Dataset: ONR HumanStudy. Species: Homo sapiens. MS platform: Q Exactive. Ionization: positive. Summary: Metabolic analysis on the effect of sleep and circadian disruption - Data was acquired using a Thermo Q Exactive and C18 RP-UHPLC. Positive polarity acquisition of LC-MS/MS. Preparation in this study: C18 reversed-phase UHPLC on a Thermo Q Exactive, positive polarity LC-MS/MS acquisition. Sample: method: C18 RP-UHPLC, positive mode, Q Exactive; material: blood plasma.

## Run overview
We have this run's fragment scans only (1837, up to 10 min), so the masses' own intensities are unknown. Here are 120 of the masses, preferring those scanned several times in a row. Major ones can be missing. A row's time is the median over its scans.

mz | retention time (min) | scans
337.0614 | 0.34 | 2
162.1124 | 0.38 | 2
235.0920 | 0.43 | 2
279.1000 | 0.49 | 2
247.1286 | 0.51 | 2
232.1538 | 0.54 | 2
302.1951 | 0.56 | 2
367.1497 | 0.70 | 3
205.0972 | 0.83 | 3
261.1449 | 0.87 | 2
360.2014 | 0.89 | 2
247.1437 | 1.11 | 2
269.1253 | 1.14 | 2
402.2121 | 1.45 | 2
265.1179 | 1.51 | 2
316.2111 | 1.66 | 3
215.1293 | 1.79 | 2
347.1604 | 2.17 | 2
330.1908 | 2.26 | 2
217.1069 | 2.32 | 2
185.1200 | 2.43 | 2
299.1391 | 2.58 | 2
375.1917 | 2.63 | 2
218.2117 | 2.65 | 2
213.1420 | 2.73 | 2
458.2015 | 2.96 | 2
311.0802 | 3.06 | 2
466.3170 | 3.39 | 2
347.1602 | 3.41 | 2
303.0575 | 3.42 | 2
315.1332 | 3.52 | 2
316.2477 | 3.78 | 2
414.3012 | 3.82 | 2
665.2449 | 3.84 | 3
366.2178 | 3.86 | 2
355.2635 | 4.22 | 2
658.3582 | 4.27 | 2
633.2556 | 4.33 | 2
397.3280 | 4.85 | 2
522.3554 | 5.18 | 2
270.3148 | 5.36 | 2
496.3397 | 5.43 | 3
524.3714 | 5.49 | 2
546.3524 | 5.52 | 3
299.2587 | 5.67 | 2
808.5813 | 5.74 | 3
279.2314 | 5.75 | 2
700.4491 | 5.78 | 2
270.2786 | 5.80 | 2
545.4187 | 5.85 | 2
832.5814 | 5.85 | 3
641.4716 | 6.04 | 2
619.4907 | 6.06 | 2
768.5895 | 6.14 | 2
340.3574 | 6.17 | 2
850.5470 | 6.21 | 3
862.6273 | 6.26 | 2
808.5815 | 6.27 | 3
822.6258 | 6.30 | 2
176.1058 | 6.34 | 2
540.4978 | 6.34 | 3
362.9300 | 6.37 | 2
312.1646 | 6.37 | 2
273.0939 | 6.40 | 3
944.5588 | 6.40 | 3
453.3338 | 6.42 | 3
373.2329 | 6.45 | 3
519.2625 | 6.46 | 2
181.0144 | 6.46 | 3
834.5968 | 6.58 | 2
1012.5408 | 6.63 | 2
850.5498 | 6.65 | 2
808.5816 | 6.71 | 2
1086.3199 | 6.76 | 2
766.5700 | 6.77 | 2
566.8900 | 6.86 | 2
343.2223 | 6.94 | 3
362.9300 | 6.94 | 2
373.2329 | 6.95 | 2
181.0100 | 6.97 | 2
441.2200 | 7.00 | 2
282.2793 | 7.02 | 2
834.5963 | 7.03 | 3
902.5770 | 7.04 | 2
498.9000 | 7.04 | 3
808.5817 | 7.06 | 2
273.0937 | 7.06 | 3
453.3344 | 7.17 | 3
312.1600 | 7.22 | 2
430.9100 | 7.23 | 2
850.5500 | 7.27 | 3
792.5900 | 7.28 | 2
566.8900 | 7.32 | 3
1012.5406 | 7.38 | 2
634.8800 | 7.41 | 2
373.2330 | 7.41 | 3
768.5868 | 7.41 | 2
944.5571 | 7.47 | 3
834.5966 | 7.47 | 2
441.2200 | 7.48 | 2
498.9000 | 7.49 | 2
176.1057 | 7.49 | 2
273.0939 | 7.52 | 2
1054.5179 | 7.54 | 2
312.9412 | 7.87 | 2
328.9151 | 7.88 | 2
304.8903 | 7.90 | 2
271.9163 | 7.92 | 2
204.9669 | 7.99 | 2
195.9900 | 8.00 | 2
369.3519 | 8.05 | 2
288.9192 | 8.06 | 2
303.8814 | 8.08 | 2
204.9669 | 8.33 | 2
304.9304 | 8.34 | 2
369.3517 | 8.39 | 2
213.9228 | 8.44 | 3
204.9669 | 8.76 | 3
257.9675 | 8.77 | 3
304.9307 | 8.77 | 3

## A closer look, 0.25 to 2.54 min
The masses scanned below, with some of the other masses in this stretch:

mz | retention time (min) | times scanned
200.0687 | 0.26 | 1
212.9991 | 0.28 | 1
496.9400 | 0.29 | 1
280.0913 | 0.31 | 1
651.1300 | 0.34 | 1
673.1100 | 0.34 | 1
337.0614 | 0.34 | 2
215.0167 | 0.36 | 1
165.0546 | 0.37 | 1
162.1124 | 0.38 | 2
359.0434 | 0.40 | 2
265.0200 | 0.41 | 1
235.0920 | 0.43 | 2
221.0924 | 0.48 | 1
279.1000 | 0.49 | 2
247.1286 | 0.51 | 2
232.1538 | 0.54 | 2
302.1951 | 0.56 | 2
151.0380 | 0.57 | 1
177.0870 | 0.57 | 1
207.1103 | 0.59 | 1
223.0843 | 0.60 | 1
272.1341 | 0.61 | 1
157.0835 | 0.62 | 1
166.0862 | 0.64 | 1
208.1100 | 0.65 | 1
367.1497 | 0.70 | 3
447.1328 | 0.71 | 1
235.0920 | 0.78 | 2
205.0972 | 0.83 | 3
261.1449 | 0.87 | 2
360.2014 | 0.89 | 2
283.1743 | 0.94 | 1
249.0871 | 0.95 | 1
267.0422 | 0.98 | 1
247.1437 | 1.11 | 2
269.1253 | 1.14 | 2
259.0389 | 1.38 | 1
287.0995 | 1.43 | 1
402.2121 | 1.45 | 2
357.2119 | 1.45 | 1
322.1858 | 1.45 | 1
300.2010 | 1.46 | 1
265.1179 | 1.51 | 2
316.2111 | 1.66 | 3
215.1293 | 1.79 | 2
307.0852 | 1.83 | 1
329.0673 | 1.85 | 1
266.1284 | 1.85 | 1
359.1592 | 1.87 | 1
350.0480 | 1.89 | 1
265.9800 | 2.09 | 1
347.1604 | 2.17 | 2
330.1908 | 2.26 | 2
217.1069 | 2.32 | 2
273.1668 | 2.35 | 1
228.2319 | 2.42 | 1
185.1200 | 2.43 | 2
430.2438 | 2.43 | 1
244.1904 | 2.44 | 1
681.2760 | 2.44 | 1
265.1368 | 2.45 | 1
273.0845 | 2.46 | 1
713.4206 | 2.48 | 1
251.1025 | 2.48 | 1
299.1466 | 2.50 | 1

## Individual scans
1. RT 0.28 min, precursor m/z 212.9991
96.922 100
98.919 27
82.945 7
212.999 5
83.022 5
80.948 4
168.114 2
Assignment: Likely inorganic or metal-containing ion. Estimated probability 0.80.

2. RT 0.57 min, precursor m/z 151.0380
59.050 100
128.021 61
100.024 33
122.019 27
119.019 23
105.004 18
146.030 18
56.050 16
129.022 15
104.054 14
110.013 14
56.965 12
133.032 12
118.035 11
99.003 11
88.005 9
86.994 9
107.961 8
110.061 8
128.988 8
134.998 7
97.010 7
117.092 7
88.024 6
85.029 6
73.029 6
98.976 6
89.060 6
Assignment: Best ion formula, uncertain: C8H7O3+. This scan alone may not settle the call. Much of the strong signal is not assigned to this ion.

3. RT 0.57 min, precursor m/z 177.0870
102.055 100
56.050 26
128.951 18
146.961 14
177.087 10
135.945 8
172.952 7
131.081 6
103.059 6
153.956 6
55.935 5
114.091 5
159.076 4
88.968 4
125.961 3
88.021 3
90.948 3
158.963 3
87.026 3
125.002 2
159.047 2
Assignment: [M+H]+ of C6H12N2O4; best candidate, uncertain: Ethylenediaminediacetic acid, O=C(O)CNCCNCC(=O)O. Estimated probability 0.69.
Structure candidates for C6H12N2O4 [M+H]+, most likely first: Ethylenediaminediacetic acid, O=C(O)CNCCNCC(=O)O, p=0.69 | 2-amino-4-(2-aminoacetyl)oxybutanoic acid, NCC(=O)OCCC(N)C(=O)O, p=0.05 | other, p=0.26
Fragment ions: 56.050 = C3H6N+ | 102.055 = C4H8NO2+ (C2H5NO2 lost) | 131.081 = C5H11N2O2+ (CH2O2 lost) | 177.087 = precursor

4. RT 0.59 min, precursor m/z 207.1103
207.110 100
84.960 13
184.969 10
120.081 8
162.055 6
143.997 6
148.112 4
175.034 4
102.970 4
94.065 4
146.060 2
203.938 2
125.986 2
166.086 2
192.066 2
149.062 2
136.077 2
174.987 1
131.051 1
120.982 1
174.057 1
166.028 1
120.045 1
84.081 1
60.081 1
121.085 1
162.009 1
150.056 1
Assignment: Best ion formula, uncertain: C9H16N2NaO2+. Another ion of the same compound would help confirm this.

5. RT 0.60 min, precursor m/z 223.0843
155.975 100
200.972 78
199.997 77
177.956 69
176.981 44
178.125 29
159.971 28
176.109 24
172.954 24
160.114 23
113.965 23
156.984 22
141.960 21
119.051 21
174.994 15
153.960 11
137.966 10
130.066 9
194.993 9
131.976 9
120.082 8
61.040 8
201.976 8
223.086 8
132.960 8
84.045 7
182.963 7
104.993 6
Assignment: Small ions: 120.082 C8H10N+, 84.045 C4H6NO+.

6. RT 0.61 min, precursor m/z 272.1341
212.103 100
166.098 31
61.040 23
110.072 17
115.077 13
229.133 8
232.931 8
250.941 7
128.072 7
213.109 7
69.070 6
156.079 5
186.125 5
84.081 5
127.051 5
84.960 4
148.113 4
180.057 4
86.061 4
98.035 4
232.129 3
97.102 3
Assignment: Best ion formula, uncertain: C10H18N5O4+. Estimated probability 0.71.
Fragment ions: 69.070 = C5H9+ | 84.081 = C5H10N+ | 166.098 = C8H12N3O+ | 212.103 = C9H14N3O3+ (CH4N2O lost)

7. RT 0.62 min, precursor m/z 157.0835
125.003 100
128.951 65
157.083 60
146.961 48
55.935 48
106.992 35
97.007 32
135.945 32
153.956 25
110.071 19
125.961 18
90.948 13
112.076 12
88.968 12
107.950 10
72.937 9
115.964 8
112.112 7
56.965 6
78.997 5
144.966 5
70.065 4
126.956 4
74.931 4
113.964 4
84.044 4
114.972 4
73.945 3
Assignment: Best ion formula, uncertain: C6H14NaO3+. The call may need more than this one scan. Much of the strong signal is not assigned to this ion.

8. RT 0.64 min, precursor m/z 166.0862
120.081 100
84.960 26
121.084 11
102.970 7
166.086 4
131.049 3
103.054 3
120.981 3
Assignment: [M+H]+ of C9H11NO2, probably Phenylalanine, NC(Cc1ccccc1)C(=O)O. Estimated probability 0.83.
Structure candidates for C9H11NO2 [M+H]+, most likely first: Phenylalanine, NC(Cc1ccccc1)C(=O)O, p=0.83 | other, p=0.17
Fragment ions: 120.081 = C8H10N+ phenylalanine immonium | 166.086 = precursor

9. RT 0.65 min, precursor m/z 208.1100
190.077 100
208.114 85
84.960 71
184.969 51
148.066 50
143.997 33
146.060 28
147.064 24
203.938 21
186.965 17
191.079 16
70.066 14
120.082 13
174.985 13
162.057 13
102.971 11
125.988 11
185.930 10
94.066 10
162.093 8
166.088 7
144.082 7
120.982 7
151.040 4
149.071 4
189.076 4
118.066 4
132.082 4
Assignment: Small ions: 94.066 C6H8N+, 70.066 C4H8N+.

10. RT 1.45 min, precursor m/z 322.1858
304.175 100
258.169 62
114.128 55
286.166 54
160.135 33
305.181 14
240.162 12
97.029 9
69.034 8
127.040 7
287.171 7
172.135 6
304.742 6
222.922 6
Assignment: Likely formula C14H27NO7 ([M+H]+, ion C14H28NO7+). Estimated probability 0.99.
Structure candidates for C14H27NO7 [M+H]+, most likely first: CCCCCCC(NCC1(O)OCC(O)C(O)C1O)C(=O)O (in silico), p=0.14 | CCCCCCC(NCC(=O)C(O)C(O)C(O)CO)C(=O)O (in silico), p=0.05 | other, p=0.81
Fragment ions: 69.034 = C4H5O+ | 97.029 = C5H5O2+ | 114.128 = C7H16N+ | 258.169 = C13H24NO4+ (CH2O2 + H2O lost) | 286.166 = C14H24NO5+ (2 H2O lost) | 304.175 = C14H26NO6+ (H2O lost)

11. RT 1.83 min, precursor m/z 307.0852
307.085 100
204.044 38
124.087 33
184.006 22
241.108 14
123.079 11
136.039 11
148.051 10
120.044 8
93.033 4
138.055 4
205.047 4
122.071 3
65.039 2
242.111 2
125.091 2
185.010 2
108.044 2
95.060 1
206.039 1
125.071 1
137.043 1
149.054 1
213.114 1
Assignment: [M+H]+ of C13H14N4O3S, probably Cc1cc(C)nc(NS(=O)(=O)c2ccc(NC=O)cc2)n1. Estimated probability 0.73.
Structure candidates for C13H14N4O3S [M+H]+, most likely first: Cc1cc(C)nc(NS(=O)(=O)c2ccc(NC=O)cc2)n1, p=0.73 | other, p=0.27
Fragment ions: 65.039 = C5H5+ | 93.033 = C6H5O+ | 108.044 = C6H6NO+ | 120.044 = C7H6NO+ (piece *c1ccc(NC=O)cc1) | 122.071 = C6H8N3+ (piece *Nc1nc(C)cc(C)n1) | 123.079 = C6H9N3+• | 124.087 = C6H10N3+ (piece *Nc1nc(C)cc(C)n1) | 136.039 = C7H6NO2+ | 138.055 = C7H8NO2+ | 148.051 = C7H6N3O+ | 184.006 = C7H6NO3S+ (piece *S(=O)(=O)c1ccc(NC=O)cc1) | 204.044 = C6H10N3O3S+ | 241.108 = C13H13N4O+ (H2O2S lost) | 307.085 = precursor

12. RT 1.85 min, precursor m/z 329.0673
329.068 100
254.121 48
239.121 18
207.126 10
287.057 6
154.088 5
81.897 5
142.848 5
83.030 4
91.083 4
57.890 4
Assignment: Comes out with scan 11, and together they fit one molecule, C13H14N4O3S, as [M+H]+ there and [M+Na]+ here. The ion is then C13H14N4NaO3S+.

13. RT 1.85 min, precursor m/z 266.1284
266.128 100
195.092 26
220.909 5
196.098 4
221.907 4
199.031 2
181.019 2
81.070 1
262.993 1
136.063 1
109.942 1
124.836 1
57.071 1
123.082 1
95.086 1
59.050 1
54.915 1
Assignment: Best ion formula, uncertain: C16H16N3O+. This scan alone may not settle the call. Estimated probability 0.71.
Fragment ions: 81.070 = C6H9+ | 195.092 = C13H11N2+ (C3H5NO lost) | 266.128 = precursor

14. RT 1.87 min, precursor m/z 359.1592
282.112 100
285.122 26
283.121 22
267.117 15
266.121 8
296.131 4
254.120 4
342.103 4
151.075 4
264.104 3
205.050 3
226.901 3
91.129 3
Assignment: Formula candidates: C19H23N2O5+, score 0.56. The first would be C19H22N2O5 as [M+H]+. Under C19H23N2O5+: peaks explained: 285.122 C16H17N2O3+, 282.112 C17H16NO3+.

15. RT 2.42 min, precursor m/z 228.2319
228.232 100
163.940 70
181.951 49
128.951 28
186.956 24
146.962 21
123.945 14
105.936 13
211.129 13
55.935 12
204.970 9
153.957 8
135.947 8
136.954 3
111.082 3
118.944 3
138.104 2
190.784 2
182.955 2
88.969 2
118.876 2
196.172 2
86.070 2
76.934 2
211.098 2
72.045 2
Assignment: Likely inorganic or metal-containing ion. Estimated probability 0.80.

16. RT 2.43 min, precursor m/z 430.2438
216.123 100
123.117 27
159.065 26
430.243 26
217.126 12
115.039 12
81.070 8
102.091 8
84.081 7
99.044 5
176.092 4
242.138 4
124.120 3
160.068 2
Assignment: [M+H]+ of C21H35NO8, probably COC(=O)CCC(=O)OCCN1C(C)(C)CC(OC(=O)CCC(=O)OC)CC1(C)C. Estimated probability 0.78. Class: Carboxylic acids and derivatives.
Structure candidates for C21H35NO8 [M+H]+, most likely first: COC(=O)CCC(=O)OCCN1C(C)(C)CC(OC(=O)CCC(=O)OC)CC1(C)C, p=0.78 | other, p=0.22
Fragment ions: 81.070 = C6H9+ | 84.081 = C5H10N+ tetrahydropyridinium (piperidine type) | 99.044 = C5H7O2+ | 102.091 = C5H12NO+ | 115.039 = C5H7O3+ (piece *C(=O)CCC(=O)OC) | 123.117 = C9H15+ | 159.065 = C7H11O4+ (piece *CCOC(=O)CCC(=O)OC) | 176.092 = C7H14NO4+ | 216.123 = C10H18NO4+ | 430.243 = precursor

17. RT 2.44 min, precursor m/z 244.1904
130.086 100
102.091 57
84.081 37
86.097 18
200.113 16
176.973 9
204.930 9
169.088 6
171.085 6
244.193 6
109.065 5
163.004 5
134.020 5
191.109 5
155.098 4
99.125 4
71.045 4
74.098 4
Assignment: Likely formula C13H25NO3 ([M+H]+, ion C13H26NO3+). Estimated probability 0.78.
Fragment ions: 84.081 = C5H10N+ | 86.097 = C5H12N+ | 102.091 = C5H12NO+ | 109.065 = C7H9O+ | 130.086 = C6H12NO2+ | 244.193 = precursor

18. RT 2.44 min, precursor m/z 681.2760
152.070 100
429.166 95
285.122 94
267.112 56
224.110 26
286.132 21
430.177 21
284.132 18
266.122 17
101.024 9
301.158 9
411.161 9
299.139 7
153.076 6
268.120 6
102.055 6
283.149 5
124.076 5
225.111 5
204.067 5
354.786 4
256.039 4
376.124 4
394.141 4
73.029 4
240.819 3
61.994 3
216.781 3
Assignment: Small ions: 124.076 C7H10NO+, 102.055 C4H8NO2+, 101.024 C4H5O3+.

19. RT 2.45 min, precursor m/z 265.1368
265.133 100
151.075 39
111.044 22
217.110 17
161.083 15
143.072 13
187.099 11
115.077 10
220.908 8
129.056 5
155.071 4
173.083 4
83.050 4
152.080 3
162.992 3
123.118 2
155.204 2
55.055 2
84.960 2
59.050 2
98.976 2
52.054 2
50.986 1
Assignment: Small ions: 83.050 C5H7O+, 59.050 C3H7O+, 55.055 C4H7+.

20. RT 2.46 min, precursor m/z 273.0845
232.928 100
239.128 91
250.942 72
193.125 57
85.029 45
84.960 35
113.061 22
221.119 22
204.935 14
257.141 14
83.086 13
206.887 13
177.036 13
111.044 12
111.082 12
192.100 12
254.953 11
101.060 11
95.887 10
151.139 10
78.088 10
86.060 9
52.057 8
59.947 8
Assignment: Composition C12H14N2NaO4+; not identified further. Another ion of the same compound would help confirm this.

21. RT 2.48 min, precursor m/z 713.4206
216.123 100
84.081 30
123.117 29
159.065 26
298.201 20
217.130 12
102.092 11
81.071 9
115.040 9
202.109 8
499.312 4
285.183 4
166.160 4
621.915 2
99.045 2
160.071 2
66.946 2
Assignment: Best ion formula, uncertain: C36H61N2O12+. Estimated probability 0.67.
Fragment ions: 81.071 = C6H9+ | 84.081 = C5H10N+ | 102.092 = C5H12NO+ | 123.117 = C9H15+ | 159.065 = C7H11O4+ | 216.123 = C10H18NO4+ | 298.201 = C16H28NO4+ | 499.312 = C23H47O11+

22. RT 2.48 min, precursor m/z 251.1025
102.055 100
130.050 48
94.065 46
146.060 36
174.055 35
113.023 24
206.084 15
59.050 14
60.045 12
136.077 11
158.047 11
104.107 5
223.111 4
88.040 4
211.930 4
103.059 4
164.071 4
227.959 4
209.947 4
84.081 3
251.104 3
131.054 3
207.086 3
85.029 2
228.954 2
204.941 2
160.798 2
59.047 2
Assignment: [M+H]+ of C12H14N2O4; a weak lead is methyl 4-(2-aminophenyl)-2-formamido-4-oxobutanoate, COC(=O)C(CC(=O)c1ccccc1N)NC=O or something close to it. Estimated probability 0.51.
Structure candidates for C12H14N2O4 [M+H]+, most likely first: methyl 4-(2-aminophenyl)-2-formamido-4-oxobutanoate, COC(=O)C(CC(=O)c1ccccc1N)NC=O, p=0.34 | other, p=0.66
Fragment ions: 59.050 = C3H7O+ | 60.045 = C2H6NO+ | 94.065 = C6H8N+ | 102.055 = C4H8NO2+ | 113.023 = C5H5O3+ | 130.050 = C5H8NO3+ | 146.060 = C9H8NO+ | 158.047 = C9H6N2O+• | 174.055 = C10H8NO2+ (C2H7NO2 lost) | 251.104 = precursor

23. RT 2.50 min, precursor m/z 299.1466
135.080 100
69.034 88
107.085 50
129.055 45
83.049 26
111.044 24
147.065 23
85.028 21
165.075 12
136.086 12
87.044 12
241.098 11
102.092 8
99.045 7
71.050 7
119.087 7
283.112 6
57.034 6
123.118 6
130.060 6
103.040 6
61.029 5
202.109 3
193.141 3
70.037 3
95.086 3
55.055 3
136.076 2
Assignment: Small ions: 107.085 C8H11+, 99.045 C5H7O2+, 87.044 C4H7O2+, 85.028 C4H5O2+, 71.050 C4H7O+, 69.034 C4H5O+, 61.029 C2H5O2+, 57.034 C3H5O+.

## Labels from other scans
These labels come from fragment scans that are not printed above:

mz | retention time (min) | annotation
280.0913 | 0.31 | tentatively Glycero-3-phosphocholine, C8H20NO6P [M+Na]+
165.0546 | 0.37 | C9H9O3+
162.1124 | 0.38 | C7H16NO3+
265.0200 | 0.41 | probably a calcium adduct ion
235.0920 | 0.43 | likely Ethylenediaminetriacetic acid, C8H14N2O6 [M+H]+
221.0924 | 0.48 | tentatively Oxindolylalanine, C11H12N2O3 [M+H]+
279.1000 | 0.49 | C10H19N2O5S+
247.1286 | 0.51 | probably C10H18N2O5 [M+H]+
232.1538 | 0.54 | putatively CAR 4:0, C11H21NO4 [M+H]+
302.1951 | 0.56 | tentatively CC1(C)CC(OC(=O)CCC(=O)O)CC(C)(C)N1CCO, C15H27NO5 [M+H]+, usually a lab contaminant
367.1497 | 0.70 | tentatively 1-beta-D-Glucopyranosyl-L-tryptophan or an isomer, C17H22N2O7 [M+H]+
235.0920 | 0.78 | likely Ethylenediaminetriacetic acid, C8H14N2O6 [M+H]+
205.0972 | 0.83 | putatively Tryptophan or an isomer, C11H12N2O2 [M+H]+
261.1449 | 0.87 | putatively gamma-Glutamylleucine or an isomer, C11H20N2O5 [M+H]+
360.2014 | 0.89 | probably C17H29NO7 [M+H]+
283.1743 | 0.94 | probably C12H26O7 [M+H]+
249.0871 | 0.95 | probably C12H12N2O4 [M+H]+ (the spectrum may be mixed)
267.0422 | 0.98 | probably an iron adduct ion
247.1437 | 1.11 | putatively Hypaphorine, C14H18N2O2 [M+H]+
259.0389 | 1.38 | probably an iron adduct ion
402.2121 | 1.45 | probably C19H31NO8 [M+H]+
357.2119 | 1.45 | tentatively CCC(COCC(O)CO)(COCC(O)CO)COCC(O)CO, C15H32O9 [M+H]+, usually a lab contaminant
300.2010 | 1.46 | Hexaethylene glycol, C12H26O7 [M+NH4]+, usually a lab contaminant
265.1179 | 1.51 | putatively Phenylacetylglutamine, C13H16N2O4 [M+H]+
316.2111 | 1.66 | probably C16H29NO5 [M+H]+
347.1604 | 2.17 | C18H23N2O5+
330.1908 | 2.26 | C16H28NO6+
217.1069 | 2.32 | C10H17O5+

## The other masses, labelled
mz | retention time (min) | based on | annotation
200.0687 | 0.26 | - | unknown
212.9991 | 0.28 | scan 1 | probably an inorganic or metal-containing ion
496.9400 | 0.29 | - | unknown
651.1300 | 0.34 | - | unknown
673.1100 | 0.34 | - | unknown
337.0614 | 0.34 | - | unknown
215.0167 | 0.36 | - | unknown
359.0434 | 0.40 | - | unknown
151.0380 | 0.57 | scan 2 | tentatively C8H7O3+ (the spectrum may be mixed)
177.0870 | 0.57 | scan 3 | tentatively Ethylenediaminediacetic acid, C6H12N2O4 [M+H]+
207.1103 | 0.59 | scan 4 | tentatively C9H16N2NaO2+
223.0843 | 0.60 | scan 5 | unknown
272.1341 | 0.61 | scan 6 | tentatively C10H18N5O4+
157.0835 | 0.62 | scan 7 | tentatively C6H14NaO3+ (the spectrum may be mixed)
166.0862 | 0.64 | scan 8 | likely Phenylalanine, C9H11NO2 [M+H]+
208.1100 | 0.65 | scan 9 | unknown
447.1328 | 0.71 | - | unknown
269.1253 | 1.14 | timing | probably [M+Na]+ of the molecule that gives 247.1437 (putatively Hypaphorine)
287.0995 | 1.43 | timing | probably [M+Na]+ of the molecule that gives 265.1179 (putatively Phenylacetylglutamine)
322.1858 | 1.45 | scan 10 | probably C14H27NO7 [M+H]+
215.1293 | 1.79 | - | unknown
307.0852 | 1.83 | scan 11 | likely Cc1cc(C)nc(NS(=O)(=O)c2ccc(NC=O)cc2)n1, C13H14N4O3S [M+H]+
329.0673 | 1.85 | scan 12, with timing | probably [M+Na]+ of the molecule that gives 307.0852 (likely Cc1cc(C)nc(NS(=O)(=O)c2ccc(NC=O)cc2)n1)
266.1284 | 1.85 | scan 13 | tentatively C16H16N3O+
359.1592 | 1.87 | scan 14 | unknown
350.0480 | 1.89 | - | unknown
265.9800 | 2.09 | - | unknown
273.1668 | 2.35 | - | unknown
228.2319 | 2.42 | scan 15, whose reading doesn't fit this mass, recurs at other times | unknown (perhaps background, or a peak's tail)
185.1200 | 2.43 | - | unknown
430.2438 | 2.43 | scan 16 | likely COC(=O)CCC(=O)OCCN1C(C)(C)CC(OC(=O)CCC(=O)OC)CC1(C)C, C21H35NO8 [M+H]+, usually a lab contaminant
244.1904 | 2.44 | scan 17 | probably C13H25NO3 [M+H]+
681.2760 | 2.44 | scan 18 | unknown
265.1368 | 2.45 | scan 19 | unknown
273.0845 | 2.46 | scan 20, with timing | probably [M+Na]+ of the molecule that gives 251.1025 (C12H14N2O4)
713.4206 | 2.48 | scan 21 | tentatively C36H61N2O12+
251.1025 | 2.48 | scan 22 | tentatively methyl 4-(2-aminophenyl)-2-formamido-4-oxobutanoate or an isomer, C12H14N2O4 [M+H]+
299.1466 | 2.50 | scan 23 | unknown

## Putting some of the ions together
- At 1.11 min, 2 masses probably come from one molecule, putatively Hypaphorine (C14H18N2O2): 247.1437 [M+H]+ and 269.1253 [M+Na]+.
- At 1.51 min, 2 masses probably come from one molecule, putatively Phenylacetylglutamine (C13H16N2O4): 265.1179 [M+H]+ and 287.0995 [M+Na]+.
- At 1.83 min, 2 masses probably come from one molecule, likely Cc1cc(C)nc(NS(=O)(=O)c2ccc(NC=O)cc2)n1 (C13H14N4O3S): 307.0852 [M+H]+ and 329.0673 [M+Na]+.
- At 2.48 min, 2 masses probably come from one molecule, tentatively methyl 4-(2-aminophenyl)-2-formamido-4-oxobutanoate or an isomer (C12H14N2O4): 251.1025 [M+H]+ and 273.0845 [M+Na]+.